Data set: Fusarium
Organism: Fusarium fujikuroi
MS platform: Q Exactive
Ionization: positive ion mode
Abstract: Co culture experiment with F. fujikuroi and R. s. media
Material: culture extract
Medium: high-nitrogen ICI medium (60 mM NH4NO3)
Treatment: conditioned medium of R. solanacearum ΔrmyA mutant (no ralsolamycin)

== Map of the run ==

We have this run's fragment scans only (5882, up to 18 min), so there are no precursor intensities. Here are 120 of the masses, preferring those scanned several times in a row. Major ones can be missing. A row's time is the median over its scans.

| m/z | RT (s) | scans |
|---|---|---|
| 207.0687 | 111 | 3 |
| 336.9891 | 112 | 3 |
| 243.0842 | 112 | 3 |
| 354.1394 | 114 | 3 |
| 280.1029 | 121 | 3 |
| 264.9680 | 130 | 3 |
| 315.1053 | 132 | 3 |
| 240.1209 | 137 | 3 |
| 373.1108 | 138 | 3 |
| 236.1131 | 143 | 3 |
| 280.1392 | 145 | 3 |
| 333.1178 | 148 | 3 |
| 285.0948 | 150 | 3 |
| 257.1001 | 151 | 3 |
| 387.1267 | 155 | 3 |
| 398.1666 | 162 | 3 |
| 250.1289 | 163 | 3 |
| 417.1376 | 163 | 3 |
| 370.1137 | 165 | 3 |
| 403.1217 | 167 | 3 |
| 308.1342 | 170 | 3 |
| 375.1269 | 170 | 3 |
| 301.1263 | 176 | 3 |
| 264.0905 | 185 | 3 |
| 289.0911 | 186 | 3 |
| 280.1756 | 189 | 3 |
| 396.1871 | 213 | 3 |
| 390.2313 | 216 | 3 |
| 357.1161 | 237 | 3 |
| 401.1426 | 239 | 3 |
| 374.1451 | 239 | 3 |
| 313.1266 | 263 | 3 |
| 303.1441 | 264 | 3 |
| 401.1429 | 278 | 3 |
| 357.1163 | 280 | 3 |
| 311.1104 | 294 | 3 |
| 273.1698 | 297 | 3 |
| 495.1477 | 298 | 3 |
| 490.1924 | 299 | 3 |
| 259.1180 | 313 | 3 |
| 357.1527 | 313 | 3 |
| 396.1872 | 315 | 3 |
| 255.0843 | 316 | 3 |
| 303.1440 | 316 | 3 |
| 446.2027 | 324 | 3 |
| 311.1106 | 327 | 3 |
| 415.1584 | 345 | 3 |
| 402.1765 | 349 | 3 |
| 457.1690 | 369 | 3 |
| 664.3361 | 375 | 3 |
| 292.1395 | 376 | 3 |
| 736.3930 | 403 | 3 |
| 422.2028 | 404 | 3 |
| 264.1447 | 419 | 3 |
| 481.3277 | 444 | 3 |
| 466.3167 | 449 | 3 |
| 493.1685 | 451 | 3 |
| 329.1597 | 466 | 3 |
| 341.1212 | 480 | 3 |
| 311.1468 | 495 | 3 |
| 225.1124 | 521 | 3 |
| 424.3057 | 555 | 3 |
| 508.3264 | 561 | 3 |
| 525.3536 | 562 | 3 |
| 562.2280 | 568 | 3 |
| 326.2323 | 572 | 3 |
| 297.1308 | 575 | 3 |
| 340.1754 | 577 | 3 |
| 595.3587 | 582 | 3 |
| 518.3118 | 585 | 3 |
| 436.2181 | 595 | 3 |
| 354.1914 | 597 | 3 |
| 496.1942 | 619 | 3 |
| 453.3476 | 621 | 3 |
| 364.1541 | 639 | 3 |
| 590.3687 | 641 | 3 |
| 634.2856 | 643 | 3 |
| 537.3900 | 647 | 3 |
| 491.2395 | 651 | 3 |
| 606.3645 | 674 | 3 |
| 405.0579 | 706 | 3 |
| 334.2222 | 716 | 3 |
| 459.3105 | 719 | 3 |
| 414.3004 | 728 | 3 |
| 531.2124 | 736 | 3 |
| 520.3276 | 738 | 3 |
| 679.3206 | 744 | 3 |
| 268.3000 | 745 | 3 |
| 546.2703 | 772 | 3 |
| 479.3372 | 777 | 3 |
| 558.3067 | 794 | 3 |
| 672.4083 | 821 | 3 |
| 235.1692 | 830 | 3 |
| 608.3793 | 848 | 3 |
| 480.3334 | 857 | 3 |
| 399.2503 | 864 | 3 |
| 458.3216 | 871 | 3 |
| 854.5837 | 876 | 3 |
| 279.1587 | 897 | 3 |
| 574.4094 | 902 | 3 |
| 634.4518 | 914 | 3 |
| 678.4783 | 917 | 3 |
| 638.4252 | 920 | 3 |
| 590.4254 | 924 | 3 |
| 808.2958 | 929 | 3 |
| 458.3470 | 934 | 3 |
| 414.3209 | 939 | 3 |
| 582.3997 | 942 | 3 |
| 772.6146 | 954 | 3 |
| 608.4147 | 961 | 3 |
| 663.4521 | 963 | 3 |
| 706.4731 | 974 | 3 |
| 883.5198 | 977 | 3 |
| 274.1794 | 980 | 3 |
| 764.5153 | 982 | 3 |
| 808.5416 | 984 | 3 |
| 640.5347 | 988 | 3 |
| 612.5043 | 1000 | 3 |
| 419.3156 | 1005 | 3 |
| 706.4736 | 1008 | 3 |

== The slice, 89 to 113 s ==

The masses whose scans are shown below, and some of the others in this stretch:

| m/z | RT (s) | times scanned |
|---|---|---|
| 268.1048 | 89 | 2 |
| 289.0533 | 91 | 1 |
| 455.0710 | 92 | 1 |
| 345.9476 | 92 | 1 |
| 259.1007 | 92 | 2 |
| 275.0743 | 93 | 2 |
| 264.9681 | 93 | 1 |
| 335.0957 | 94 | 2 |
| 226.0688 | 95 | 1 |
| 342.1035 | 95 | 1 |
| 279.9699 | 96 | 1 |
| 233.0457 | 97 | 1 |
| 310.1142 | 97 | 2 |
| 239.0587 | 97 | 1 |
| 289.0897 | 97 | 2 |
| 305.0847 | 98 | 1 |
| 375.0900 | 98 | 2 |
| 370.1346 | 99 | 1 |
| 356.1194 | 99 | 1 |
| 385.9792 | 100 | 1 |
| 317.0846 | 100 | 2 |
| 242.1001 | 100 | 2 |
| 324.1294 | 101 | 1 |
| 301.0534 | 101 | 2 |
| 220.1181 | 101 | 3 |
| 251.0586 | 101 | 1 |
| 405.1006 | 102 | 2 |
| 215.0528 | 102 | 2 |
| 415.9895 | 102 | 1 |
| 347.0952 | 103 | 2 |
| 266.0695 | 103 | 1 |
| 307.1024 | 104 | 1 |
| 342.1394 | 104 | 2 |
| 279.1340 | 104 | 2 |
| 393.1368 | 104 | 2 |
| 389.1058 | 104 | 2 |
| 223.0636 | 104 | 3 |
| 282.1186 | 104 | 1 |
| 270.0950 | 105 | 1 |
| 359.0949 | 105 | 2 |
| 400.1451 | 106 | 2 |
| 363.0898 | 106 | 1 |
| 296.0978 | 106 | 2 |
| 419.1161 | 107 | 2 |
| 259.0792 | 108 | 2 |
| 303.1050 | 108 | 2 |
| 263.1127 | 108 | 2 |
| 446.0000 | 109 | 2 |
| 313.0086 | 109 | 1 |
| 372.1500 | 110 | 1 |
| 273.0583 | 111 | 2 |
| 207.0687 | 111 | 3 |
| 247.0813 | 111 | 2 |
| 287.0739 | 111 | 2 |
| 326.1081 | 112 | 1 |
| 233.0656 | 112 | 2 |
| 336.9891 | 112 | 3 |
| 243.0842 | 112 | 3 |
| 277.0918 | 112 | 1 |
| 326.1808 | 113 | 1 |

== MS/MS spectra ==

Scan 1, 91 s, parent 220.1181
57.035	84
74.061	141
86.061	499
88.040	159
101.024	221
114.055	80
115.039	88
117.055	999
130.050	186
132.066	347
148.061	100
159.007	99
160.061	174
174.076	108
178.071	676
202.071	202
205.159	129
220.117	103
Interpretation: Ion C9H18NO5+, likely [M+H]+ of C9H17NO5; structure open. (p = 0.83).
Assigned peaks: m/z 57.035 C3H5O+ | m/z 74.061 C3H8NO+ | m/z 86.061 C4H8NO+ | m/z 88.040 C3H6NO2+ | m/z 101.024 C4H5O3+ | m/z 114.055 C5H8NO2+ | m/z 115.039 C5H7O3+ | m/z 117.055 C5H9O3+ | m/z 130.050 C5H8NO3+ | m/z 132.066 C5H10NO3+ | m/z 148.061 C5H10NO4+ | m/z 160.061 C6H10NO4+ | m/z 174.076 C7H12NO4+ | m/z 178.071 C6H12NO5+ | m/z 220.117 precursor

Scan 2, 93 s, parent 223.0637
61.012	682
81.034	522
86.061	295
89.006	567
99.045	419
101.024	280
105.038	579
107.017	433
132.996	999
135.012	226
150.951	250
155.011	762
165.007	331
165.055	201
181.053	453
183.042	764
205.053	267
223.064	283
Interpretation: Neutral losses: H2O to 205.053, C2H2O to 181.053, C6H10O5 to 61.012. Fragments with one fitting formula: 101.024 C4H5O3+, 99.045 C5H7O2+, 81.034 C5H5O+. No formula scored well. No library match.

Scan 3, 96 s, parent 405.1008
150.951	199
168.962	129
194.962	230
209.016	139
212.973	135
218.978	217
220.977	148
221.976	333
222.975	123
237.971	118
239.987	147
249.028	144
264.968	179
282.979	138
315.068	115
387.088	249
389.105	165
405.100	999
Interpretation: Composition C14H22NaO12+; not identified further. This ion alone may not settle the call.

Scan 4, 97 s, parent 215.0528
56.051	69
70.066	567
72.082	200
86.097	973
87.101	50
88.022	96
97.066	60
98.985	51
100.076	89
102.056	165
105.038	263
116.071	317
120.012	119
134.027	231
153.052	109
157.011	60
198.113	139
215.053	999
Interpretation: Candidate ion formulas, none certain: C5H15N2O3S2+ 0.08. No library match.

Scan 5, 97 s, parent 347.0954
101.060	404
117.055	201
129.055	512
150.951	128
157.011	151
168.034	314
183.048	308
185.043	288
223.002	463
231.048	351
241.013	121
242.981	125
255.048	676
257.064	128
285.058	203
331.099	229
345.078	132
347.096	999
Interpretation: Ion C12H20NaO10+, likely [M+Na]+ of C12H20O10; structure open. A better scan would help confirm this. (p = 0.84).
Assigned peaks: m/z 101.060 C5H9O2+ | m/z 117.055 C5H9O3+ | m/z 129.055 C6H9O3+ | m/z 157.011 C4H6NaO5+ | m/z 185.043 C6H10NaO5+ | m/z 231.048 C7H12NaO7+ | m/z 255.048 C9H12NaO7+ | m/z 257.064 C9H14NaO7+ | m/z 285.058 C10H14NaO8+ | m/z 347.096 precursor

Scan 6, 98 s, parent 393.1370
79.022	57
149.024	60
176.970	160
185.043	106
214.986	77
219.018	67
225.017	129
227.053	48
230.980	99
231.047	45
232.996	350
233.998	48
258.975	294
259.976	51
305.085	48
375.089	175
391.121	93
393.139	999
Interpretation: No formula scored well. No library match.

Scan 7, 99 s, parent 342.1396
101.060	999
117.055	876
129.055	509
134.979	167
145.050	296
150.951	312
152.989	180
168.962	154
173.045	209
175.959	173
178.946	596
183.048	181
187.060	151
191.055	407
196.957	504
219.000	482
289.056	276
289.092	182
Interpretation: Appears at about the same time as scan 5, and together they fit one molecule, C12H20O10, as [M+Na]+ there and [M+NH4]+ here. The ion is then C12H24NO10+.
Assigned peaks: m/z 101.060 C5H9O2+ | m/z 117.055 C5H9O3+ | m/z 129.055 C6H9O3+ | m/z 145.050 C6H9O4+ | m/z 173.045 C7H9O5+ | m/z 175.959 C4O8+• | m/z 187.060 C8H11O5+ | m/z 191.055 C7H11O6+ | m/z 289.092 C12H17O8+

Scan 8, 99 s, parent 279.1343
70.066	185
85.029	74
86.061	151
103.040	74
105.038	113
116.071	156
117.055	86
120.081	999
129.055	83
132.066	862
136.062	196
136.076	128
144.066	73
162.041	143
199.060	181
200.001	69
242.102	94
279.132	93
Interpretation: [M+H]+ of C14H18N2O4; a weak lead is NC(Cc1ccccc1)C(=O)N1CC(O)CC1C(=O)O or something close to it. (p = 0.55).
Assigned peaks: m/z 70.066 C4H8N+ | m/z 85.029 C4H5O2+ | m/z 86.061 C4H8NO+ | m/z 103.040 C4H7O3+ | m/z 116.071 C5H10NO2+ | m/z 117.055 C5H9O3+ | m/z 120.081 C8H10N+ | m/z 129.055 C6H9O3+ | m/z 132.066 C5H10NO3+ | m/z 136.076 C8H10NO+ | m/z 144.066 C6H10NO3+ | m/z 279.132 precursor

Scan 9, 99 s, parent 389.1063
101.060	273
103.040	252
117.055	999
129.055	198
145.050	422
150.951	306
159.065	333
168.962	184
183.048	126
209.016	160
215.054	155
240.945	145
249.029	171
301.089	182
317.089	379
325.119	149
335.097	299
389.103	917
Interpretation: Fragments with one fitting formula: 117.055 C5H9O3+, 103.040 C4H7O3+, 101.060 C5H9O2+. No formula scored well. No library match.

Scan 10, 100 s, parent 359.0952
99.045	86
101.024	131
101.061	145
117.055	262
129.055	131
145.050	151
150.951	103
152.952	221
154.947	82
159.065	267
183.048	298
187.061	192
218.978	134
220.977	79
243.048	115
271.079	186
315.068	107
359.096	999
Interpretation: Fragments with one fitting formula: 117.055 C5H9O3+, 101.061 C5H9O2+, 101.024 C4H5O3+, 99.045 C5H7O2+. No formula scored well. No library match.

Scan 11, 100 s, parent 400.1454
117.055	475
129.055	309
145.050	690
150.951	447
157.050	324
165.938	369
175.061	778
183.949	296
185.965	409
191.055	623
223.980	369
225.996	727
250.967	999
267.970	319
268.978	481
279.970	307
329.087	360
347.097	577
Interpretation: Ion C14H26NO12+, likely [M+NH4]+ of C14H22O12; structure open. (p = 0.97).
Assigned peaks: m/z 117.055 C5H9O3+ | m/z 129.055 C6H9O3+ | m/z 145.050 C6H9O4+ | m/z 157.050 C7H9O4+ | m/z 175.061 C7H11O5+ | m/z 191.055 C7H11O6+ | m/z 329.087 C14H17O9+ | m/z 347.097 C14H19O10+

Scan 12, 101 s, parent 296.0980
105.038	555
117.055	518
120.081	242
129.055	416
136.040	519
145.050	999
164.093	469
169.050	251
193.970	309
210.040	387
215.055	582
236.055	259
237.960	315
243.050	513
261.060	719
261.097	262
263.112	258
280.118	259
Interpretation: Composition C10H18NO9+; not identified further. (p = 0.95).
Assigned peaks: m/z 117.055 C5H9O3+ | m/z 129.055 C6H9O3+ | m/z 145.050 C6H9O4+ | m/z 164.093 C6H14NO4+ | m/z 169.050 C8H9O4+ | m/z 210.040 C9H8NO5+ | m/z 215.055 C9H11O6+ | m/z 243.050 C10H11O7+ | m/z 261.060 C10H13O8+

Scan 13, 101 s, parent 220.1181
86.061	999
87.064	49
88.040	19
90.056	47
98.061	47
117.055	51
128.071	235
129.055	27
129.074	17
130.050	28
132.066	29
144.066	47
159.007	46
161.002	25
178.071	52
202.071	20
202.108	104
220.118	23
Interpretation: Ion C9H18NO5+, likely [M+H]+ of C9H17NO5; structure open. (p = 0.99). Class: Carboxylic acids and derivatives.
Assigned peaks: m/z 86.061 C4H8NO+ | m/z 90.056 C3H8NO2+ | m/z 98.061 C5H8NO+ | m/z 117.055 C5H9O3+ | m/z 128.071 C6H10NO2+ | m/z 144.066 C6H10NO3+ | m/z 178.071 C6H12NO5+ | m/z 202.108 C9H16NO4+ | m/z 220.118 precursor

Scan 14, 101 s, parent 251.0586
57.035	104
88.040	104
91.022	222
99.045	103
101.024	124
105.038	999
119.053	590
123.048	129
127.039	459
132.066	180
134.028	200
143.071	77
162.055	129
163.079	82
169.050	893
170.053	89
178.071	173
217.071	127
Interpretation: Neutral losses: H2S to 217.071. Fragments with one fitting formula: 101.024 C4H5O3+, 99.045 C5H7O2+, 57.035 C3H5O+. No formula scored well. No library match.

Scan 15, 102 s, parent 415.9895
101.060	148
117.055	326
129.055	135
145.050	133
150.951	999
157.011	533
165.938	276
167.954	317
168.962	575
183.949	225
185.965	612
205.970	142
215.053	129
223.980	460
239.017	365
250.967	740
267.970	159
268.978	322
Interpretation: Reads as inorganic or metal-containing ion. (p = 0.80)

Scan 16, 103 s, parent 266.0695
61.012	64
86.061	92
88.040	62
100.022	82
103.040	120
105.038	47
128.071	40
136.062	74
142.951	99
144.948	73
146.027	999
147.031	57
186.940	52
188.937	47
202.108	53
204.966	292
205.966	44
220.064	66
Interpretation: Ion C9H16NO6S+, likely [M+H]+ of C9H15NO6S; structure open. (p = 0.99). Class: Carboxylic acids and derivatives.
Assigned peaks: m/z 61.012 C2H5S+ | m/z 86.061 C4H8NO+ | m/z 88.040 C3H6NO2+ | m/z 100.022 C4H6NS+ | m/z 103.040 C4H7O3+ | m/z 105.038 C4H9OS+ | m/z 128.071 C6H10NO2+ | m/z 146.027 C5H8NO2S+ | m/z 202.108 C9H16NO4+ | m/z 220.064 C8H14NO4S+

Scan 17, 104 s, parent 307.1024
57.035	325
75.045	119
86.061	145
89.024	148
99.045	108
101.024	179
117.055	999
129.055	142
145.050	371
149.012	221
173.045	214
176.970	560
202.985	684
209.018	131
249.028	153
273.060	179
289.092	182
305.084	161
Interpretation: Tentative composition C12H19O9+. A better scan would help confirm this. (p = 0.63).
Assigned peaks: m/z 57.035 C3H5O+ | m/z 75.045 C3H7O2+ | m/z 89.024 C3H5O3+ | m/z 99.045 C5H7O2+ | m/z 101.024 C4H5O3+ | m/z 117.055 C5H9O3+ | m/z 129.055 C6H9O3+ | m/z 145.050 C6H9O4+ | m/z 173.045 C7H9O5+ | m/z 273.060 C11H13O8+ | m/z 289.092 C12H17O8+
Structure candidates for C12H18O9 [M+H]+, most likely first: CC(O)C(=O)OC(C)C(=O)OC(C)C(=O)OC(C)C(=O)O (16%) | C=CC(CC(=O)O)C(=O)OC1OC(CO)C(O)C(O)C1O (3%) | CC1OC(CO)=C(OC2OC(CO)C(O)C(O)C2O)C1=O (3%) | none of these (78%)

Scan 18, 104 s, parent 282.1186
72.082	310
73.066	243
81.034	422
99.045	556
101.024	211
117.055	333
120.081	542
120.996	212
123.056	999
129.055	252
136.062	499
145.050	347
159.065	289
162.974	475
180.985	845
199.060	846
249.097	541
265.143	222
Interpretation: Tentative composition C10H20NO8+. This spectrum alone may not be enough to confirm it. (p = 0.64).
Assigned peaks: m/z 72.082 C4H10N+ | m/z 73.066 C4H9O+ | m/z 81.034 C5H5O+ | m/z 99.045 C5H7O2+ | m/z 101.024 C4H5O3+ | m/z 117.055 C5H9O3+ | m/z 120.081 C8H10N+ | m/z 129.055 C6H9O3+ | m/z 145.050 C6H9O4+ | m/z 159.065 C7H11O4+ | m/z 199.060 C9H11O5+

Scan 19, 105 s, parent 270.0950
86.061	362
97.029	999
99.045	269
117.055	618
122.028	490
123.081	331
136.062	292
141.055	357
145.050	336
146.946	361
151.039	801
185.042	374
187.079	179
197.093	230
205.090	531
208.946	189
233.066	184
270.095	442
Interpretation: Fragments with one fitting formula: 117.055 C5H9O3+, 99.045 C5H7O2+, 97.029 C5H5O2+, 86.061 C4H8NO+. No formula scored well. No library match.

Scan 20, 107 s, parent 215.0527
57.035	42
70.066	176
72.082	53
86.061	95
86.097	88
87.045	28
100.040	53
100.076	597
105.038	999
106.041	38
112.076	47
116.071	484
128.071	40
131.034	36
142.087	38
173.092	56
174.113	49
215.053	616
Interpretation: No formula scored well. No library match.

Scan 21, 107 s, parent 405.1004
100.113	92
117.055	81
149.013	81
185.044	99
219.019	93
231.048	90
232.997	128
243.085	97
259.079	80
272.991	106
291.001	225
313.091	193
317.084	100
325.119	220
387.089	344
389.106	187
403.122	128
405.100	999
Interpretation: Appears at about the same time as scan 11, and together they fit one molecule, C14H22O12, as [M+NH4]+ there and [M+Na]+ here. That would make the ion C14H22NaO12+.
Assigned peaks: m/z 117.055 C5H9O3+ | m/z 185.044 C6H10NaO5+ | m/z 231.048 C7H12NaO7+ | m/z 243.085 C9H16NaO6+ | m/z 259.079 C9H16NaO7+ | m/z 313.091 C12H18NaO8+ | m/z 317.084 C11H18NaO9+ | m/z 387.089 C14H20NaO11+ | m/z 405.100 precursor

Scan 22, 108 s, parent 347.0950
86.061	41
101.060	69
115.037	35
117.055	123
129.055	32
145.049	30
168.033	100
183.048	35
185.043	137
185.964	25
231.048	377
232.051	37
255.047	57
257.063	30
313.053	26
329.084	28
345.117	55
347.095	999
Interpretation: Appears at about the same time as scan 11, and the two masses fit one molecule, C14H22O12, as [M+NH4]+ there and [M+H-2H2O]+ here. Without that clue: Ion C12H20NaO10+, likely [M+Na]+ of C12H20O10; structure open. (p = 0.90).
Assigned peaks: m/z 101.060 C5H9O2+ | m/z 115.037 C3H8NaO3+ | m/z 117.055 C5H9O3+ | m/z 129.055 C6H9O3+ | m/z 145.049 C6H9O4+ | m/z 185.043 C6H10NaO5+ | m/z 231.048 C7H12NaO7+ | m/z 255.047 C9H12NaO7+ | m/z 257.063 C9H14NaO7+ | m/z 329.084 C12H18NaO9+ | m/z 347.095 precursor

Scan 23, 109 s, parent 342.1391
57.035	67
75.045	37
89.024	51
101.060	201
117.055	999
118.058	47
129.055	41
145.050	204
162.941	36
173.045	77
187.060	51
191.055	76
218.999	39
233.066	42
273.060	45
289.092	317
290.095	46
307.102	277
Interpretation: This mass peaks at the same time as that of scan 5, and together they fit one molecule, C12H20O10, as [M+Na]+ there and [M+NH4]+ here. So this ion is probably C12H24NO10+.
Assigned peaks: m/z 57.035 C3H5O+ | m/z 89.024 C3H5O3+ | m/z 101.060 C5H9O2+ | m/z 117.055 C5H9O3+ | m/z 129.055 C6H9O3+ | m/z 145.050 C6H9O4+ | m/z 173.045 C7H9O5+ | m/z 187.060 C8H11O5+ | m/z 191.055 C7H11O6+ | m/z 233.066 C9H13O7+ | m/z 289.092 C12H17O8+ | m/z 307.102 C12H19O9+

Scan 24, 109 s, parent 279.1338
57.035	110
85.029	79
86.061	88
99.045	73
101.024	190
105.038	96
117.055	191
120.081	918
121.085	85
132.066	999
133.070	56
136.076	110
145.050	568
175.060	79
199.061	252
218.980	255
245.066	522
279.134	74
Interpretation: [M+H]+ of C14H18N2O4; a weak lead is NC(Cc1ccccc1)C(=O)N1CC(O)CC1C(=O)O or something close to it. (p = 0.54).
Assigned peaks: m/z 57.035 C3H5O+ | m/z 85.029 C4H5O2+ | m/z 86.061 C4H8NO+ | m/z 99.045 C5H7O2+ | m/z 101.024 C4H5O3+ | m/z 117.055 C5H9O3+ | m/z 120.081 C8H10N+ | m/z 132.066 C5H10NO3+ | m/z 136.076 C8H10NO+ | m/z 145.050 C6H9O4+ | m/z 279.134 precursor

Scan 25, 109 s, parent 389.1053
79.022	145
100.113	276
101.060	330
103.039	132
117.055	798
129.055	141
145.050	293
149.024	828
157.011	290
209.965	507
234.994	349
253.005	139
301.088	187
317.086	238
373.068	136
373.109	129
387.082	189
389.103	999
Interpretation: Fragments with one fitting formula: 117.055 C5H9O3+, 103.039 C4H7O3+, 101.060 C5H9O2+, 100.113 C6H14N+. No formula scored well. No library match.

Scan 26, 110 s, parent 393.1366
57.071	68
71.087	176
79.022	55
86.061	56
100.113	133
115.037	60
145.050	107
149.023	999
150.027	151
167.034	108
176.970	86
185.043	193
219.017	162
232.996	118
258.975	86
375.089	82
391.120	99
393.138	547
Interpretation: Fragments with one fitting formula: 100.113 C6H14N+, 86.061 C4H8NO+, 71.087 C5H11+, 57.071 C4H9+. No formula scored well. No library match.

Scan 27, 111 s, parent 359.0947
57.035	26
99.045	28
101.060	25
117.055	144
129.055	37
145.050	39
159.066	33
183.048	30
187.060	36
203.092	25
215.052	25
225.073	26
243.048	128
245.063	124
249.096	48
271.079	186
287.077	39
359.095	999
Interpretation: Fragments with one fitting formula: 117.055 C5H9O3+, 99.045 C5H7O2+, 57.035 C3H5O+. No formula scored well. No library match.

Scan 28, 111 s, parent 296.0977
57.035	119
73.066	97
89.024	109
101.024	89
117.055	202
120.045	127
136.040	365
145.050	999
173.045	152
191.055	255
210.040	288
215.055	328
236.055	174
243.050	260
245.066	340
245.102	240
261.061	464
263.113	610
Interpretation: Composition C10H18NO9+; not identified further. (p = 0.95).
Assigned peaks: m/z 57.035 C3H5O+ | m/z 73.066 C4H9O+ | m/z 89.024 C3H5O3+ | m/z 101.024 C4H5O3+ | m/z 117.055 C5H9O3+ | m/z 145.050 C6H9O4+ | m/z 173.045 C7H9O5+ | m/z 191.055 C7H11O6+ | m/z 210.040 C9H8NO5+ | m/z 215.055 C9H11O6+ | m/z 243.050 C10H11O7+ | m/z 261.061 C10H13O8+

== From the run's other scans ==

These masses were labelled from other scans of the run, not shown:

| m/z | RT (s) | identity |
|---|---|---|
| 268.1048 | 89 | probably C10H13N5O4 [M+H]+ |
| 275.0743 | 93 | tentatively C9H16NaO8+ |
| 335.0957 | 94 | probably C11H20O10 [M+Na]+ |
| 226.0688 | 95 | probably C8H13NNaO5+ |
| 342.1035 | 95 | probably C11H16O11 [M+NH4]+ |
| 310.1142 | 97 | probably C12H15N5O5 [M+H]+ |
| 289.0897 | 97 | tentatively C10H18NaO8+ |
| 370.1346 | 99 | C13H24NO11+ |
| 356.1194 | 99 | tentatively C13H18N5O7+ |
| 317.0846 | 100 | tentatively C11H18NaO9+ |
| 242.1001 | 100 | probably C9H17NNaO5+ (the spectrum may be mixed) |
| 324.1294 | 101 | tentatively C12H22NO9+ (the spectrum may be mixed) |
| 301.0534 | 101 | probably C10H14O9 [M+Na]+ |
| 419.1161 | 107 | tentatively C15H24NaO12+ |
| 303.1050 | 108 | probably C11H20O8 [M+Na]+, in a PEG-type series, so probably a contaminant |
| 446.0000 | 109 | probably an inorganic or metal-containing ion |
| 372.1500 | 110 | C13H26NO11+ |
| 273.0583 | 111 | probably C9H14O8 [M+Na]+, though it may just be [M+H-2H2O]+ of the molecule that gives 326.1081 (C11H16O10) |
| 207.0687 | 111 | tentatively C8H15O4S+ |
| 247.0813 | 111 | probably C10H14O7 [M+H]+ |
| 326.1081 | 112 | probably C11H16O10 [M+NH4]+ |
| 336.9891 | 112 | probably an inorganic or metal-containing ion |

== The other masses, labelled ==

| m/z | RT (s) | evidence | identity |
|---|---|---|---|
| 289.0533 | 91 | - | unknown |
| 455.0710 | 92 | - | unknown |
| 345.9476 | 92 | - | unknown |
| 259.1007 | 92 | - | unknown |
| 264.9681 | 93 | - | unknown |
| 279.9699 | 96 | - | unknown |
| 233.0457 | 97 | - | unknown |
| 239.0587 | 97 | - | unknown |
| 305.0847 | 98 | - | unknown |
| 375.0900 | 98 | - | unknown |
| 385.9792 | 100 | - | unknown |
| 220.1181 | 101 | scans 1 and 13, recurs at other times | probably C9H17NO5 [M+H]+ (perhaps background, or a peak's tail) |
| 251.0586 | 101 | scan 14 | unknown |
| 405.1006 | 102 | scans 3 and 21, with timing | probably [M+Na]+ of the molecule that gives 400.1451 (C14H22O12) |
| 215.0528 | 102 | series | likely a PEG-type polymer or detergent, one of a series 44.026 Da apart in neutral mass |
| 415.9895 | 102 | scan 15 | probably an inorganic or metal-containing ion |
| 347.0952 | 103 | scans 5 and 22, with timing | probably [M+Na]+ of the molecule that gives 342.1394 (C12H20O10) |
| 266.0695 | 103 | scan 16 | probably C9H15NO6S [M+H]+ |
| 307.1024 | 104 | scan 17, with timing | probably [M+H-H2O]+ of the molecule that gives 342.1394 (C12H20O10) |
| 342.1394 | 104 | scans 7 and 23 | probably C12H20O10 [M+NH4]+ |
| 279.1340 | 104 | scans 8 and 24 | tentatively NC(Cc1ccccc1)C(=O)N1CC(O)CC1C(=O)O or an isomer, C14H18N2O4 [M+H]+ |
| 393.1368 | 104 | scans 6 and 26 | unknown |
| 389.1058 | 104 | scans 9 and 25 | unknown |
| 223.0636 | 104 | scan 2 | unknown |
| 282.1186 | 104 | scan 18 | tentatively C10H20NO8+ |
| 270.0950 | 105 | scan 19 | unknown |
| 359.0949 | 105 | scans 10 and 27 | unknown |
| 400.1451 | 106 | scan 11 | probably C14H22O12 [M+NH4]+ |
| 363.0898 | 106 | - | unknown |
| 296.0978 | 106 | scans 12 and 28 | C10H18NO9+ |
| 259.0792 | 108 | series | likely a PEG-type polymer or detergent, one of a series 44.026 Da apart in neutral mass |
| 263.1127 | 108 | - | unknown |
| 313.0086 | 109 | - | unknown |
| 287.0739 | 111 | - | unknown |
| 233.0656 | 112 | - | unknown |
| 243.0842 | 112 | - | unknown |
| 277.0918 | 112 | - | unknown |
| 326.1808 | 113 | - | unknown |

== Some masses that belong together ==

- At 104 s, 3 masses probably come from one molecule, C12H20O10: 342.1394 [M+NH4]+, 347.0952 [M+Na]+ and 307.1024 [M+H-H2O]+.
- At 106 s, 2 masses probably come from one molecule, C14H22O12: 400.1451 [M+NH4]+ and 405.1006 [M+Na]+.